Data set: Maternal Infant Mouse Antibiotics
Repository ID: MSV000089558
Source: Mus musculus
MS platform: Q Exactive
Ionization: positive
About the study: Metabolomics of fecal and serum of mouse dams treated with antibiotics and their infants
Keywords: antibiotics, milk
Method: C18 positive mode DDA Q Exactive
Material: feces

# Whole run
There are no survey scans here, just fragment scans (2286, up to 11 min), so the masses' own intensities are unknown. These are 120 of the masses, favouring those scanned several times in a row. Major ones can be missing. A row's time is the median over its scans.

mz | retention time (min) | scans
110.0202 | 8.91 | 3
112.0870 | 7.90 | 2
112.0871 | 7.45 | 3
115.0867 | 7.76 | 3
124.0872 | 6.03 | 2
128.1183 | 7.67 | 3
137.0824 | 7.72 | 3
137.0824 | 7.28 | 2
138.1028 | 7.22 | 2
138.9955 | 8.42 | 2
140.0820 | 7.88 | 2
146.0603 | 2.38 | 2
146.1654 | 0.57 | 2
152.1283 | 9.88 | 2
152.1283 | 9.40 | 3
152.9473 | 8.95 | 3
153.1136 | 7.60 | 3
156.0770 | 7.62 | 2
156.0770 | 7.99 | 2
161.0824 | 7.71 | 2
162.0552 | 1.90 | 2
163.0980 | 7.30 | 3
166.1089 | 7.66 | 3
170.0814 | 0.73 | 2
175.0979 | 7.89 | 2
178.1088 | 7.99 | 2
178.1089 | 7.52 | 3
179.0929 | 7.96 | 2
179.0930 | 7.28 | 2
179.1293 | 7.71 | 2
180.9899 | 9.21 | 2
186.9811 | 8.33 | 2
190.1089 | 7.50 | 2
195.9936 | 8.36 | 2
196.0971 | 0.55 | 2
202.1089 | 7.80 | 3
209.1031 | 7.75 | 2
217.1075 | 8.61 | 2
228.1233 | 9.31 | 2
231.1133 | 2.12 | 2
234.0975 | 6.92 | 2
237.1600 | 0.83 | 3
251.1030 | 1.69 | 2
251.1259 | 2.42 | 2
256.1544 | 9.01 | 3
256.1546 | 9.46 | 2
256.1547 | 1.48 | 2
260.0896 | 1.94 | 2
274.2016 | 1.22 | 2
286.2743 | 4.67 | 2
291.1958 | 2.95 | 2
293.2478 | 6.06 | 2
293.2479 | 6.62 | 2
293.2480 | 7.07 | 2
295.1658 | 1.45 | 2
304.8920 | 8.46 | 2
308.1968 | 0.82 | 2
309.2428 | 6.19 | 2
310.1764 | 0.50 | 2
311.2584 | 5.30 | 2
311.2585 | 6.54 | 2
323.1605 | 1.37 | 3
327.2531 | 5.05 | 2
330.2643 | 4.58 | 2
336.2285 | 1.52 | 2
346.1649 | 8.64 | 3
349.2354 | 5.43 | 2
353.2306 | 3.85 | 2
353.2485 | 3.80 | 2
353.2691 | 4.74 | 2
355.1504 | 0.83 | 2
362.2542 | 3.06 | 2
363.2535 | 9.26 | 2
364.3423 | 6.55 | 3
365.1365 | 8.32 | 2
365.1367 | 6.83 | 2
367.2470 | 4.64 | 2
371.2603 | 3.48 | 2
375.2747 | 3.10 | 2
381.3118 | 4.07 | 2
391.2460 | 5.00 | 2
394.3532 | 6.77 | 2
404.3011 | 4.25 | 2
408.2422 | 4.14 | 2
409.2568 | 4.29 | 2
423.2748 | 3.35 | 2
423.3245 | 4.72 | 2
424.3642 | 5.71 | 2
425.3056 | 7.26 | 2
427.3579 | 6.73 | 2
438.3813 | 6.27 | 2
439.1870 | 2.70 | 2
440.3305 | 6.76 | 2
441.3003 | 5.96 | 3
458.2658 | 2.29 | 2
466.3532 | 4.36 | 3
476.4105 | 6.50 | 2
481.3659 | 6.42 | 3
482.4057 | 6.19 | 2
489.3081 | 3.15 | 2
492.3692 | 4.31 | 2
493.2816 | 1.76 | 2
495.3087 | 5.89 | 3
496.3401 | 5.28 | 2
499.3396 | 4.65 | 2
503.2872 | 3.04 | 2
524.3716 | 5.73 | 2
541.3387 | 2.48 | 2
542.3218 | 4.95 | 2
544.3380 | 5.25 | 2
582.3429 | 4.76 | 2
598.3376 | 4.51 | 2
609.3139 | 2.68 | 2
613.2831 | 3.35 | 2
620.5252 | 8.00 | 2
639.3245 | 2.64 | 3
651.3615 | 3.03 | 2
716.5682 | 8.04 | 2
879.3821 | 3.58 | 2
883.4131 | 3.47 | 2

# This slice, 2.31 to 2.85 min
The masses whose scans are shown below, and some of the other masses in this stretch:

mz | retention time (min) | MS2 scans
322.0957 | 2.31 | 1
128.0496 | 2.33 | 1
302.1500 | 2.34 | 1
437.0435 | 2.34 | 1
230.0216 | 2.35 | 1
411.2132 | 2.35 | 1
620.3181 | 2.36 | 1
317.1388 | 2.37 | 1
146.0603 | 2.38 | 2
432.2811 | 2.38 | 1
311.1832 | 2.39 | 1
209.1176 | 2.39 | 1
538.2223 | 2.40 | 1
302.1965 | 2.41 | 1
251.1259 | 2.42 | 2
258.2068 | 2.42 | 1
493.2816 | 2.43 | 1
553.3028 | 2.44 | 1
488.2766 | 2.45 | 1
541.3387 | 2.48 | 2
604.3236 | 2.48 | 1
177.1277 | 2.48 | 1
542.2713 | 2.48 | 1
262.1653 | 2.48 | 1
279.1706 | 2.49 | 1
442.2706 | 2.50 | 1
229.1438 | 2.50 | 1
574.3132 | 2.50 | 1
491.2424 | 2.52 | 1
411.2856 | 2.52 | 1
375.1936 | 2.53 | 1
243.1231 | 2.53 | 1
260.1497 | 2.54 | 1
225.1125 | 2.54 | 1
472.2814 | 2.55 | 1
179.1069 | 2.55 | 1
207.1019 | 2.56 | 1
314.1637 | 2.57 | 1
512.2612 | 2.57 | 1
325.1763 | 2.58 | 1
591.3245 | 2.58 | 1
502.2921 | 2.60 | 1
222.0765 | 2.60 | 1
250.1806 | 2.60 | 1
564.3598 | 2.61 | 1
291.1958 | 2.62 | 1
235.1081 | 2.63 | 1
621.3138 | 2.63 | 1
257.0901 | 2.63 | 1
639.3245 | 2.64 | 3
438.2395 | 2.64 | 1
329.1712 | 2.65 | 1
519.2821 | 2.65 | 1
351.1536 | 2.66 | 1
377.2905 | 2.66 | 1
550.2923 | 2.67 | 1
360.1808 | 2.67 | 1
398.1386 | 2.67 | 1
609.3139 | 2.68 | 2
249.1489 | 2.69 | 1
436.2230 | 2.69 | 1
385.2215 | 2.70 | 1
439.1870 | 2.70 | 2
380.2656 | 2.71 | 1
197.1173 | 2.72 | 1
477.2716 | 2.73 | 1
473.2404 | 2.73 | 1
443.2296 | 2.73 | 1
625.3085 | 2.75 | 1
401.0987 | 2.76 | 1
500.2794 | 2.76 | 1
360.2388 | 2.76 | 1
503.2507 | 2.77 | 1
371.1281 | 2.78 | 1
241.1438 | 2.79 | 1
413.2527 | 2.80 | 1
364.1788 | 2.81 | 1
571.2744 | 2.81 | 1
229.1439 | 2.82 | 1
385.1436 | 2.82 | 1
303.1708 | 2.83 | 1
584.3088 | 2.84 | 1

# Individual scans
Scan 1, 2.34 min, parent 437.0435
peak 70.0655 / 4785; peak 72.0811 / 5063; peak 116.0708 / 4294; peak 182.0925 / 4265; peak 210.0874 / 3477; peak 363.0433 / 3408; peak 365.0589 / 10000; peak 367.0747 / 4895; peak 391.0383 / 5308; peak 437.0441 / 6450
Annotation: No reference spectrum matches. Candidate ion formulas, none certain: C13H17N4O9S2+ 0.58. If right, neutral C13H16N4O9S2, [M+H]+. If C13H17N4O9S2+: assigned product ions: 391.0383 C12H15N4O7S2+, 365.0589 C11H17N4O6S2+, 363.0433 C11H15N4O6S2+, 210.0874 C9H12N3O3+, 182.0925 C8H12N3O2+, 116.0708 C5H10NO2+, 72.0811 C4H10N+, 70.0655 C4H8N+. Neutral losses: CH2O2 to 391.0383, C2H2O3 to 363.0433.

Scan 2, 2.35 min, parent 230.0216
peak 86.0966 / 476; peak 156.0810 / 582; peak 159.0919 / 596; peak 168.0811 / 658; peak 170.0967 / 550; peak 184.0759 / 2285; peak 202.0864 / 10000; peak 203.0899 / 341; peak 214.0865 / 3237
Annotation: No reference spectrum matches. No confident formula.

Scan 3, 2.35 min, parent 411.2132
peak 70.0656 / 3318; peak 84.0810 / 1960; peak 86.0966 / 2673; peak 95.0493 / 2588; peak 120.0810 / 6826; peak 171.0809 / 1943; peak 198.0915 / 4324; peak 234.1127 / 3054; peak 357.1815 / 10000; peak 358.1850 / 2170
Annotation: C20H31N2O7+; most likely C20H30N2O7 as [M+H]+. No structure assigned. A better scan would help confirm this.
Fragment ions:
- 357.1815 = C20H25N2O4+
- 234.1127 = C13H16NO3+
- 198.0915 = C13H12NO+
- 171.0809 = C12H11O+
- 120.0810 = C8H10N+
- 95.0493 = C6H7O+
- 86.0966 = C5H12N+
- 84.0810 = C5H10N+
- 70.0656 = C4H8N+

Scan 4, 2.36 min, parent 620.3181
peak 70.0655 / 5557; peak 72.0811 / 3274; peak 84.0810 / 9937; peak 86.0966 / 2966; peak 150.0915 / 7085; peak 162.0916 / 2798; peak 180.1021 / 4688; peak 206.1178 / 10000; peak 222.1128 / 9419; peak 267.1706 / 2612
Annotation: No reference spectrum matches. Candidate ion formulas, none certain: C31H46N3O10+ 0.45. Low-mass fragments fit 150.0915 C9H12NO+, 86.0966 C5H12N+, 84.0810 C5H10N+, 72.0811 C4H10N+, 70.0655 C4H8N+. Often a marker: 86.0966 (leucine or isoleucine immonium), 84.0810 (lysine or pipecolate immonium), 70.0655 (proline immonium); isomers are possible.

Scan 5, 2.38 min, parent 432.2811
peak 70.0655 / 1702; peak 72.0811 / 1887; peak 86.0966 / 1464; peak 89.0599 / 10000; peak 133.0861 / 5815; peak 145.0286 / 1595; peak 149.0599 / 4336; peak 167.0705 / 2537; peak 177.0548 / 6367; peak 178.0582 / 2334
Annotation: [M+NH4]+ of C18H38O10, probably Nonaethylene glycol, OCCOCCOCCOCCOCCOCCOCCOCCOCCO. Class: Organooxygen compounds.
Possible structures for C18H38O10 [M+NH4]+ (probability):
- Nonaethylene glycol, OCCOCCOCCOCCOCCOCCOCCOCCOCCO: 83%
- other: 17%
Fragment ions:
- 177.0548 = C10H9O3+
- 167.0705 = C9H11O3+
- 149.0599 = C9H9O2+
- 145.0286 = C9H5O2+
- 133.0861 = C6H13O3+
- 89.0599 = C4H9O2+

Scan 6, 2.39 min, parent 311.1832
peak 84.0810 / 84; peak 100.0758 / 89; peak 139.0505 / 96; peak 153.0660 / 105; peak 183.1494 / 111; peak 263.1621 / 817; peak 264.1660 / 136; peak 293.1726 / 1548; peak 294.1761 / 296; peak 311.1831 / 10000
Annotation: Tentative composition C15H28NaO5+.
Fragment ions:
- 311.1831 = precursor
- 293.1726 = C15H26NaO4+
- 263.1621 = C14H24NaO3+

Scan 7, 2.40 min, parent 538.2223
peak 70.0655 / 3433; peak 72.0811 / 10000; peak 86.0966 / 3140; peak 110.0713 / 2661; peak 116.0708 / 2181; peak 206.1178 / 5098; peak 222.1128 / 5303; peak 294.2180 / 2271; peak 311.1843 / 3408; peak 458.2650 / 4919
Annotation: C25H36N3O8S+; most likely C25H35N3O8S as [M+H]+. No structure assigned.
Fragment ions:
- 458.2650 = C25H36N3O5+
- 294.2180 = C16H28N3O2+
- 222.1128 = C12H16NO3+
- 206.1178 = C12H16NO2+
- 116.0708 = C5H10NO2+
- 110.0713 = C5H8N3+
- 86.0966 = C5H12N+
- 72.0811 = C4H10N+
- 70.0655 = C4H8N+

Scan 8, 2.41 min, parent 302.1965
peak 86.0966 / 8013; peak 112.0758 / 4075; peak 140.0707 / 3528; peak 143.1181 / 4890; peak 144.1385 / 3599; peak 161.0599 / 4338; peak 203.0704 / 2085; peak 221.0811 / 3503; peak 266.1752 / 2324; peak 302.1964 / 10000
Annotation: Tentative composition C15H28NO5+. A better scan would help confirm this.
Fragment ions:
- 302.1964 = precursor
- 266.1752 = C15H24NO3+
- 161.0599 = C10H9O2+
- 144.1385 = C8H18NO+
- 140.0707 = C7H10NO2+
- 112.0758 = C6H10NO+
- 86.0966 = C5H12N+

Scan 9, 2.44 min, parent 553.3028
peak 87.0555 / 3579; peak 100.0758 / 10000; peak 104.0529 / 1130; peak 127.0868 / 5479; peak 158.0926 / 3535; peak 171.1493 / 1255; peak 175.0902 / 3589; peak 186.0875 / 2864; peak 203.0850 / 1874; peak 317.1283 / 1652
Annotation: Tentative composition C30H41N4O6+.
Fragment ions:
- 317.1283 = C20H17N2O2+
- 203.0850 = C16H11+
- 186.0875 = C7H12N3O3+
- 171.1493 = C9H19N2O+
- 158.0926 = C6H12N3O2+
- 127.0868 = C6H11N2O+
- 100.0758 = C5H10NO+
- 87.0555 = C3H7N2O+

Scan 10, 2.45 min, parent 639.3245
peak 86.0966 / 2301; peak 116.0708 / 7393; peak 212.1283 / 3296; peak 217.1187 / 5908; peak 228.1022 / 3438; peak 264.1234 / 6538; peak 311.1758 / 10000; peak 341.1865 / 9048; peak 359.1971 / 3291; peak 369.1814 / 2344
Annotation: C30H47N4O11+; most likely C30H46N4O11 as [M+H]+. No structure assigned.
Possible structures for C30H46N4O11 [M+H]+ (probability):
- CC(C)CC(NC(=O)C(Cc1ccccc1)NCC(=O)C(O)C(O)C(O)CO)C(=O)NC(C(=O)N1CCCC1C(=O)O)C(C)O (in silico): 11%
- other: 89%
Fragment ions:
- 369.1814 = C21H25N2O4+
- 359.1971 = C20H27N2O4+
- 341.1865 = C20H25N2O3+
- 311.1758 = C19H23N2O2+
- 264.1234 = C14H18NO4+
- 228.1022 = C14H14NO2+
- 217.1187 = C9H17N2O4+
- 212.1283 = C11H18NO3+
- 116.0708 = C5H10NO2+
- 86.0966 = C5H12N+

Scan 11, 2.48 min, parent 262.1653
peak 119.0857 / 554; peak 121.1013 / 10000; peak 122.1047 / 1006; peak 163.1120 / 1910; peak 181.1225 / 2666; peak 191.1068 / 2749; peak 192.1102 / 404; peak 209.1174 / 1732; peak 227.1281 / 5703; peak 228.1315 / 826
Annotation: C12H24NO5+; most likely C12H20O5 as [M+NH4]+. No structure assigned.
Fragment ions:
- 227.1281 = C12H19O4+
- 209.1174 = C12H17O3+
- 191.1068 = C12H15O2+
- 181.1225 = C11H17O2+
- 163.1120 = C11H15O+
- 119.0857 = C9H11+

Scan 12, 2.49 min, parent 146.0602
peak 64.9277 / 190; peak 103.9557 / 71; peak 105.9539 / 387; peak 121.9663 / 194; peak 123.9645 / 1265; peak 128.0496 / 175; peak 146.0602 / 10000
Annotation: Tentative composition C9H8NO+.

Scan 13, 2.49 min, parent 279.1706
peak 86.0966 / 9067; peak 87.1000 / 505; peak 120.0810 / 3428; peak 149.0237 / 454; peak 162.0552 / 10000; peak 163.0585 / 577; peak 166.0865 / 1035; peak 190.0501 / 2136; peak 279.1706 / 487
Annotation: Composition C15H23N2O3+; not identified further.
Fragment ions:
- 279.1706 = precursor
- 166.0865 = C9H12NO2+
- 162.0552 = C9H8NO2+
- 149.0237 = C8H5O3+
- 120.0810 = C8H10N+
- 86.0966 = C5H12N+

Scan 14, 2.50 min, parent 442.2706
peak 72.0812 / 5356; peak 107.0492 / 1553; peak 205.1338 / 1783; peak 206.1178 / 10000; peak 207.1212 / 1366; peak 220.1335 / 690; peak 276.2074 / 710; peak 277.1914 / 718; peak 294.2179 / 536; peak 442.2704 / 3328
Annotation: C25H36N3O4+; most likely C25H35N3O4 as [M+H]+. No structure assigned.
Possible structures for C25H35N3O4 [M+H]+ (probability):
- NCCCCN(CCCNC(=O)CCc1ccc(O)cc1)C(=O)CCc1ccc(O)cc1 (in silico): 17%
- O=C(CCc1ccc(O)cc1)NCCCCNCCCNC(=O)CCc1ccc(O)cc1 (in silico): 3%
- other: 80%
Fragment ions:
- 442.2704 = precursor
- 294.2179 = C16H28N3O2+
- 277.1914 = C16H25N2O2+
- 276.2074 = C16H26N3O+
- 220.1335 = C13H18NO2+
- 206.1178 = C12H16NO2+
- 205.1338 = C12H17N2O+
- 107.0492 = C7H7O+
- 72.0812 = C4H10N+

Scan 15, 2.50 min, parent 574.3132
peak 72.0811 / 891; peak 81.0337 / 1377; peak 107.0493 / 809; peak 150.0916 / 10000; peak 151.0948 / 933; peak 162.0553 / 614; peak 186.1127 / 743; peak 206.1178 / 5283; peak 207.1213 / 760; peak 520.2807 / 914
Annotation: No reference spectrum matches. Candidate ion formulas, none certain: C30H44N3O8+ 0.76. If C30H44N3O8+: assigned product ions: 520.2807 C30H38N3O5+, 206.1178 C12H16NO2+, 186.1127 C9H16NO3+, 162.0553 C9H8NO2+, 150.0916 C9H12NO+, 107.0493 C7H7O+, 81.0337 C5H5O+, 72.0811 C4H10N+.

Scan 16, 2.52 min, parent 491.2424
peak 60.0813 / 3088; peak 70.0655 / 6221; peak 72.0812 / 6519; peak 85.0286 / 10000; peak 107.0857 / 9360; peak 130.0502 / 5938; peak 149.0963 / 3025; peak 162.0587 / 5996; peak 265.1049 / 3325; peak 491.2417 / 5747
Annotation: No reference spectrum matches. Candidate ion formulas, none certain: C22H39N2O8S+ 0.34. Low-mass fragments fit 149.0963 C10H13O+, 130.0502 C5H8NO3+, 107.0857 C8H11+, 85.0286 C4H5O2+, 72.0812 C4H10N+, 70.0655 C4H8N+, 60.0813 C3H10N+. Often a marker: 85.0286 (the acylcarnitine marker), 70.0655 (proline immonium); isomers are possible.

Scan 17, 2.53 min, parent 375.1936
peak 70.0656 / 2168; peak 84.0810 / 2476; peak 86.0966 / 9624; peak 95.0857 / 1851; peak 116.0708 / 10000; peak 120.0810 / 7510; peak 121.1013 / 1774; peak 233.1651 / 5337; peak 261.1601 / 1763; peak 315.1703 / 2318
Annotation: Tentative composition C20H27N2O5+.
Fragment ions:
- 315.1703 = C18H23N2O3+
- 261.1601 = C15H21N2O2+
- 233.1651 = C14H21N2O+
- 120.0810 = C8H10N+
- 116.0708 = C5H10NO2+
- 95.0857 = C7H11+
- 86.0966 = C5H12N+
- 84.0810 = C5H10N+
- 70.0656 = C4H8N+

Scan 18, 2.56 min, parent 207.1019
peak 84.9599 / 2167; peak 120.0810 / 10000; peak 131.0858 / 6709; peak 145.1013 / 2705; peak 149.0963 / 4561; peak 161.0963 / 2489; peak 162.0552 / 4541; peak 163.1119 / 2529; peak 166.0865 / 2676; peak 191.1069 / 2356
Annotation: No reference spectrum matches. No confident formula. Neutral losses: CO2 to 163.1119, CH2O2 to 161.0963. Low-mass fragments fit 166.0865 C9H12NO2+, 163.1119 C11H15O+, 149.0963 C10H13O+, 145.1013 C11H13+, 131.0858 C10H11+.

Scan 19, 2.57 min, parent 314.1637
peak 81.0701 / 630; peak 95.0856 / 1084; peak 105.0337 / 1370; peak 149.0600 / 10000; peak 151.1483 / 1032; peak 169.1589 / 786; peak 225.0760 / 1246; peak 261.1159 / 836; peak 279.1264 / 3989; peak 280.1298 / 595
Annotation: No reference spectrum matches. No confident formula. Neutral losses: H2O + NH3 to 279.1264. Low-mass fragments fit 169.1589 C11H21O+, 151.1483 C11H19+, 95.0856 C7H11+, 81.0701 C6H9+.

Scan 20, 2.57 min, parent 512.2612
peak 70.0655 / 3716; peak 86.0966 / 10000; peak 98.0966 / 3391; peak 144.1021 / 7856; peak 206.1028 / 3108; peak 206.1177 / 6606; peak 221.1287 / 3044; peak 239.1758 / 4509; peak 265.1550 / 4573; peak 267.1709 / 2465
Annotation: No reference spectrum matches. Candidate ion formulas, none certain: C24H38N3O9+ 0.58. If right, neutral C24H37N3O9, [M+H]+. If C24H38N3O9+: assigned ions: 267.1709 C14H23N2O3+, 265.1550 C14H21N2O3+, 239.1758 C13H23N2O2+, 221.1287 C12H17N2O2+, 206.1177 C12H16NO2+, 206.1028 C8H16NO5+, 144.1021 C7H14NO2+, 98.0966 C6H12N+, 86.0966 C5H12N+, 70.0655 C4H8N+.

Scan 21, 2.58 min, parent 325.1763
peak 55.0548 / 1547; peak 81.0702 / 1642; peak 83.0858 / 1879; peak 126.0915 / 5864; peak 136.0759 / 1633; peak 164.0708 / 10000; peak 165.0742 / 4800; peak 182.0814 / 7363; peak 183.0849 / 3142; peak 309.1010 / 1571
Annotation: Tentative composition C16H25N2O5+. This ion alone may not settle the call.
Fragment ions:
- 182.0814 = C9H12NO3+
- 164.0708 = C9H10NO2+
- 136.0759 = C8H10NO+
- 126.0915 = C7H12NO+
- 83.0858 = C6H11+
- 81.0702 = C6H9+
- 55.0548 = C4H7+

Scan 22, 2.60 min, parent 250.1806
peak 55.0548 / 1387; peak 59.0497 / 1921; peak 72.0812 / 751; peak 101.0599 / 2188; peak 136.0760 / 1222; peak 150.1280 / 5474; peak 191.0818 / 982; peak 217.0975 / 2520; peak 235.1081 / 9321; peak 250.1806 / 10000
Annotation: Tentative composition C15H24NO2+.

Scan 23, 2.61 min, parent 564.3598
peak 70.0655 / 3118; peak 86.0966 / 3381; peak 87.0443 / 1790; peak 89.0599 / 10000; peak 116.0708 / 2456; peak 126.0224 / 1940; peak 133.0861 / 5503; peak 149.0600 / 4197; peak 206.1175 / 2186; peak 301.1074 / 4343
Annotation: Tentative composition C24H54NO13+.
Fragment ions:
- 206.1175 = C12H16NO2+
- 149.0600 = C9H9O2+
- 133.0861 = C6H13O3+
- 89.0599 = C4H9O2+
- 87.0443 = C4H7O2+

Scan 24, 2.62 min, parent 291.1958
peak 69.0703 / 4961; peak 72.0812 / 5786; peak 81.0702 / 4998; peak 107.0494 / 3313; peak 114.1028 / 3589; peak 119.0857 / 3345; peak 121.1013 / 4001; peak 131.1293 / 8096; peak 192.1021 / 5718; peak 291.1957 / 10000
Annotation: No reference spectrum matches. No confident formula. Low-mass fragments fit 131.1293 C5H15N4+, 119.0857 C9H11+, 114.1028 C5H12N3+, 107.0494 C7H7O+, 81.0702 C6H9+, 72.0812 C4H10N+, 69.0703 C5H9+.

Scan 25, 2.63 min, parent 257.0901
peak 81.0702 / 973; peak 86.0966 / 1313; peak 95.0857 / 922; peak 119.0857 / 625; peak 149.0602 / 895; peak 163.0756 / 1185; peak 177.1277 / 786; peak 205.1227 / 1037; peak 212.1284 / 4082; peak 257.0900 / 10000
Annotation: Composition C12H14N2NaO3+; not identified further. This ion alone may not settle the call.

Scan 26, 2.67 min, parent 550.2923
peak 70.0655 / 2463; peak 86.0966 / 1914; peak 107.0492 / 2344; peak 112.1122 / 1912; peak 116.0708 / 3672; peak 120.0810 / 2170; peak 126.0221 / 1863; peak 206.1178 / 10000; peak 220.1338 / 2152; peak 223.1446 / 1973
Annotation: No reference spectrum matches. Candidate ion formulas, none certain: C31H40N3O6+ 0.15. Low-mass fragments fit 120.0810 C8H10N+, 116.0708 C5H10NO2+, 112.1122 C7H14N+, 107.0492 C7H7O+, 86.0966 C5H12N+, 70.0655 C4H8N+. Often a marker: 120.0810 (phenylalanine immonium), 70.0655 (proline immonium); isomers are possible.

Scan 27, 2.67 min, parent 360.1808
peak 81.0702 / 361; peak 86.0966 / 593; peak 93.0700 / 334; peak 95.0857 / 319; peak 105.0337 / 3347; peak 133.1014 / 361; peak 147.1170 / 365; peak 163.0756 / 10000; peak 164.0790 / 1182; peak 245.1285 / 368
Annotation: [M+NH4]+ of C20H22O5; best candidate, uncertain: Di(propylene glycol) dibenzoate, CC(COCC(C)OC(=O)c1ccccc1)OC(=O)c1ccccc1. Class: Benzene and substituted derivatives.
Possible structures for C20H22O5 [M+NH4]+ (probability):
- Di(propylene glycol) dibenzoate, CC(COCC(C)OC(=O)c1ccccc1)OC(=O)c1ccccc1: 60%
- 2-(2-benzoyloxypropoxy)propyl benzoate, CC(COC(=O)c1ccccc1)OCC(C)OC(=O)c1ccccc1: 14%
- 2-(1-benzoyloxypropan-2-yloxy)propyl benzoate, CC(COC(=O)c1ccccc1)OC(C)COC(=O)c1ccccc1: 6%
- 3-(3-benzoyloxypropoxy)propyl benzoate, O=C(OCCCOCCCOC(=O)c1ccccc1)c1ccccc1: 4%
- other: 16%
Fragment ions:
- 163.0756 = C10H11O2+
- 105.0337 = C7H5O+

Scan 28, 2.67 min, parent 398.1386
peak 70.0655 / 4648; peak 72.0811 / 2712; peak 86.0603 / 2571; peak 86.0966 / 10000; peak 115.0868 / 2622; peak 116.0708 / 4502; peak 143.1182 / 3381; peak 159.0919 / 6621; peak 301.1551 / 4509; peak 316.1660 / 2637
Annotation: Tentative composition C17H24N3O6S+.
Fragment ions:
- 316.1660 = C17H22N3O3+
- 301.1551 = C17H21N2O3+
- 159.0919 = C10H11N2+
- 143.1182 = C7H15N2O+
- 116.0708 = C5H10NO2+
- 115.0868 = C5H11N2O+
- 86.0966 = C5H12N+
- 86.0603 = C4H8NO+
- 72.0811 = C4H10N+
- 70.0655 = C4H8N+

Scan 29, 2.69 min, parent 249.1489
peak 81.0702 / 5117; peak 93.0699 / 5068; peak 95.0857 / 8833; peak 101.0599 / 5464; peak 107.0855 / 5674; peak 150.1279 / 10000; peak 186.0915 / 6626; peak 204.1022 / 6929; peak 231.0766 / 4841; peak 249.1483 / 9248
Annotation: C15H21O3+; most likely C15H20O3 as [M+H]+. No structure assigned.
Fragment ions:
- 249.1483 = precursor
- 107.0855 = C8H11+
- 101.0599 = C5H9O2+
- 95.0857 = C7H11+
- 93.0699 = C7H9+
- 81.0702 = C6H9+

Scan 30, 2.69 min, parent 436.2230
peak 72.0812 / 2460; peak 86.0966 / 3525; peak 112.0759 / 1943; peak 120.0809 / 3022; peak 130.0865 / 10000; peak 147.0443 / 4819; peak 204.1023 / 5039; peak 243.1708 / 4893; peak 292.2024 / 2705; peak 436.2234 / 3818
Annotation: Tentative composition C25H30N3O4+. A better scan would help confirm this.
Fragment ions:
- 436.2234 = precursor
- 243.1708 = C12H23N2O3+
- 204.1023 = C12H14NO2+
- 147.0443 = C9H7O2+
- 130.0865 = C6H12NO2+
- 120.0809 = C8H10N+
- 112.0759 = C6H10NO+
- 86.0966 = C5H12N+
- 72.0812 = C4H10N+

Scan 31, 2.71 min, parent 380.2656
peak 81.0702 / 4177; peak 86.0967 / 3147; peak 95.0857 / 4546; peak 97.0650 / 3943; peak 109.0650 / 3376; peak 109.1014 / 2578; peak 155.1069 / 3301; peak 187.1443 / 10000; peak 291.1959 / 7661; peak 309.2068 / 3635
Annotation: Tentative composition C18H38NO7+.
Fragment ions:
- 309.2068 = C18H29O4+
- 291.1959 = C18H27O3+
- 155.1069 = C9H15O2+
- 109.1014 = C8H13+
- 109.0650 = C7H9O+
- 97.0650 = C6H9O+
- 95.0857 = C7H11+
- 81.0702 = C6H9+

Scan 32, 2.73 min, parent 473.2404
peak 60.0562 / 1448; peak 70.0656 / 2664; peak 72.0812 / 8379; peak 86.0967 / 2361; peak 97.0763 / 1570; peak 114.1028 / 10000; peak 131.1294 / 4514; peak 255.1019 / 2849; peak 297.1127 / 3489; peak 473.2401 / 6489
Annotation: C24H33N4O6+; most likely C24H32N4O6 as [M+H]+. No structure assigned. A better scan would help confirm this.
Fragment ions:
- 473.2401 = precursor
- 297.1127 = C18H17O4+
- 255.1019 = C16H15O3+
- 131.1294 = C5H15N4+
- 114.1028 = C5H12N3+
- 97.0763 = C5H9N2+
- 86.0967 = C5H12N+
- 72.0812 = C4H10N+
- 70.0656 = C4H8N+

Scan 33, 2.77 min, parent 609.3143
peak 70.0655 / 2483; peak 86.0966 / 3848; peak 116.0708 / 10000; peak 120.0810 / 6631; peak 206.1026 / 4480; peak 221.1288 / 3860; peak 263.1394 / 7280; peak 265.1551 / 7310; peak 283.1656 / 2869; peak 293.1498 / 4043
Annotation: C29H45N4O10+; most likely C29H44N4O10 as [M+H]+. No structure assigned.
Fragment ions:
- 293.1498 = C15H21N2O4+
- 283.1656 = C14H23N2O4+
- 265.1551 = C14H21N2O3+
- 263.1394 = C14H19N2O3+
- 221.1288 = C12H17N2O2+
- 206.1026 = C8H16NO5+
- 120.0810 = C8H10N+
- 116.0708 = C5H10NO2+
- 86.0966 = C5H12N+
- 70.0655 = C4H8N+

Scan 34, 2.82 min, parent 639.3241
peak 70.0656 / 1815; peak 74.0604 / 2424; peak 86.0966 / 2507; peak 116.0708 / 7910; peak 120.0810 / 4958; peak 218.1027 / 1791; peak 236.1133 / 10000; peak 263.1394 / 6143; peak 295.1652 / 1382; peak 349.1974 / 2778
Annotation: C30H47N4O11+; most likely C30H46N4O11 as [M+H]+. No structure assigned.
Possible structures for C30H46N4O11 [M+H]+ (probability):
- CC(C)CC(NC(=O)C(NCC(=O)C(O)C(O)C(O)CO)C(C)O)C(=O)NC(Cc1ccccc1)C(=O)N1CCCC1C(=O)O (in silico): 7%
- CCC(C)C(NC(=O)C(NCC(=O)C(O)C(O)C(O)CO)C(C)O)C(=O)NC(Cc1ccccc1)C(=O)N1CCCC1C(=O)O (in silico): 7%
- other: 86%
Fragment ions:
- 349.1974 = C15H29N2O7+
- 295.1652 = C15H23N2O4+
- 263.1394 = C14H19N2O3+
- 236.1133 = C9H18NO6+
- 218.1027 = C9H16NO5+
- 120.0810 = C8H10N+
- 116.0708 = C5H10NO2+
- 86.0966 = C5H12N+
- 74.0604 = C3H8NO+
- 70.0656 = C4H8N+

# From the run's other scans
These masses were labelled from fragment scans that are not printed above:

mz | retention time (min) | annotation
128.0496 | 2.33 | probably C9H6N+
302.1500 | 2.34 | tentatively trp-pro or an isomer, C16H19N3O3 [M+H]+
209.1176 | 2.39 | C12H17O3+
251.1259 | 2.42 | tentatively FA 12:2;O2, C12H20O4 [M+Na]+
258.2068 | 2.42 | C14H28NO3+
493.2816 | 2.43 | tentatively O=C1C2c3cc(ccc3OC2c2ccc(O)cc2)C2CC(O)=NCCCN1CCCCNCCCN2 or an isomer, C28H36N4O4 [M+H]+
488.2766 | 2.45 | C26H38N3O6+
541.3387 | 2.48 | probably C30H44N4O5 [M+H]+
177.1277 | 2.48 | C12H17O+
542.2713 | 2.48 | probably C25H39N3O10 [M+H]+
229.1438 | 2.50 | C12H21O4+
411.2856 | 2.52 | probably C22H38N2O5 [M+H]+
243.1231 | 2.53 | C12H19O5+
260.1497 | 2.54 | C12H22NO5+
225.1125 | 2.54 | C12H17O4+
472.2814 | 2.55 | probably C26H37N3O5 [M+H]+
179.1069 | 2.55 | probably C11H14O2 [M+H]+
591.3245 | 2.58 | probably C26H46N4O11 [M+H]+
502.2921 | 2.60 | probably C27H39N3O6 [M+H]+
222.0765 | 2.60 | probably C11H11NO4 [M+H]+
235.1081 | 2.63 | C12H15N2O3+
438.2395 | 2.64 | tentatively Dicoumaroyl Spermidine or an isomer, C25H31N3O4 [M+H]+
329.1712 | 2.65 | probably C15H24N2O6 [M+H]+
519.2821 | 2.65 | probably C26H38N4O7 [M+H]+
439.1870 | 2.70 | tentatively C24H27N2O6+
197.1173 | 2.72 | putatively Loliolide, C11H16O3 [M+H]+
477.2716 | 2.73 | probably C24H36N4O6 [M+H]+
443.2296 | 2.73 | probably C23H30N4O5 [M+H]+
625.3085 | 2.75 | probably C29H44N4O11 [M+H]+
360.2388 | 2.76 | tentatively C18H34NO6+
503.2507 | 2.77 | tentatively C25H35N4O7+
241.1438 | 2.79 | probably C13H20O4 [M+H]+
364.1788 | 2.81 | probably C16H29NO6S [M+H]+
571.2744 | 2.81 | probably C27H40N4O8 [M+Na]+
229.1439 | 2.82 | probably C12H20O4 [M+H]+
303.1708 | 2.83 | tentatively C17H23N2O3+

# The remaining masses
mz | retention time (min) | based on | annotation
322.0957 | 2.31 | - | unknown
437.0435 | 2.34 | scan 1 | unknown
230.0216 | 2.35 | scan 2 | unknown
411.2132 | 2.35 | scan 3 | probably C20H30N2O7 [M+H]+
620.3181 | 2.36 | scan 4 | unknown
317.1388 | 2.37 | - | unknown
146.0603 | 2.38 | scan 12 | tentatively C9H8NO+
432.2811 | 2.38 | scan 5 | likely Nonaethylene glycol, C18H38O10 [M+NH4]+, usually a lab contaminant
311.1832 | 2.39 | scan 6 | tentatively C15H28NaO5+
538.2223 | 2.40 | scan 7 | probably C25H35N3O8S [M+H]+
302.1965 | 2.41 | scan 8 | tentatively C15H28NO5+
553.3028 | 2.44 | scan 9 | tentatively C30H41N4O6+
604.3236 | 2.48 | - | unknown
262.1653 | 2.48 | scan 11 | probably C12H20O5 [M+NH4]+
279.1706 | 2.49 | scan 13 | C15H23N2O3+
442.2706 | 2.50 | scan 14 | probably C25H35N3O4 [M+H]+
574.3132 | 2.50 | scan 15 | unknown
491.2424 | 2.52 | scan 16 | unknown
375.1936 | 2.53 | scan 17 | tentatively C20H27N2O5+
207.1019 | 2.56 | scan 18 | unknown
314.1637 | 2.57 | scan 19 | unknown
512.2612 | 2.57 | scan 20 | unknown
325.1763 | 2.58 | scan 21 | tentatively C16H25N2O5+
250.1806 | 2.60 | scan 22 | tentatively C15H24NO2+
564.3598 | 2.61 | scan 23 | tentatively C24H54NO13+
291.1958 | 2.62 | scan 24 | unknown
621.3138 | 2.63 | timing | probably [M+H-H2O]+ of the molecule that gives 639.3245 (C30H46N4O11)
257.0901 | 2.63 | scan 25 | probably C12H14N2NaO3+
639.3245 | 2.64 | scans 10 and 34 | probably C30H46N4O11 [M+H]+
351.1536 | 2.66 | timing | probably [M+Na]+ of the molecule that gives 329.1712 (C15H24N2O6)
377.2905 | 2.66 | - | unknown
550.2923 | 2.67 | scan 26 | unknown
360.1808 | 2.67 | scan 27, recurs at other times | tentatively Di(propylene glycol) dibenzoate, C20H22O5 [M+NH4]+, usually a lab contaminant (perhaps background, or a peak's tail)
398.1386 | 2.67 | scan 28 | tentatively C17H24N3O6S+
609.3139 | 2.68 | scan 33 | probably C29H44N4O10 [M+H]+
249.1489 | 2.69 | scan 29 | probably C15H20O3 [M+H]+
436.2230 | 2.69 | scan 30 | tentatively C25H30N3O4+
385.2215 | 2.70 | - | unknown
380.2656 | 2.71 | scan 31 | tentatively C18H38NO7+
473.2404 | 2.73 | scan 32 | probably C24H32N4O6 [M+H]+
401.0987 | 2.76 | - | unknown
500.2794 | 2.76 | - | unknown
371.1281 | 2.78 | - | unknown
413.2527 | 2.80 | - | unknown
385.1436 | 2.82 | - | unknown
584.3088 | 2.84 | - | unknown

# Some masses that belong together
- At 2.64 min, 2 masses probably come from one molecule, C30H46N4O11: 639.3245 [M+H]+ and 621.3138 [M+H-H2O]+.
- At 2.65 min, 2 masses probably come from one molecule, C15H24N2O6: 329.1712 [M+H]+ and 351.1536 [M+Na]+.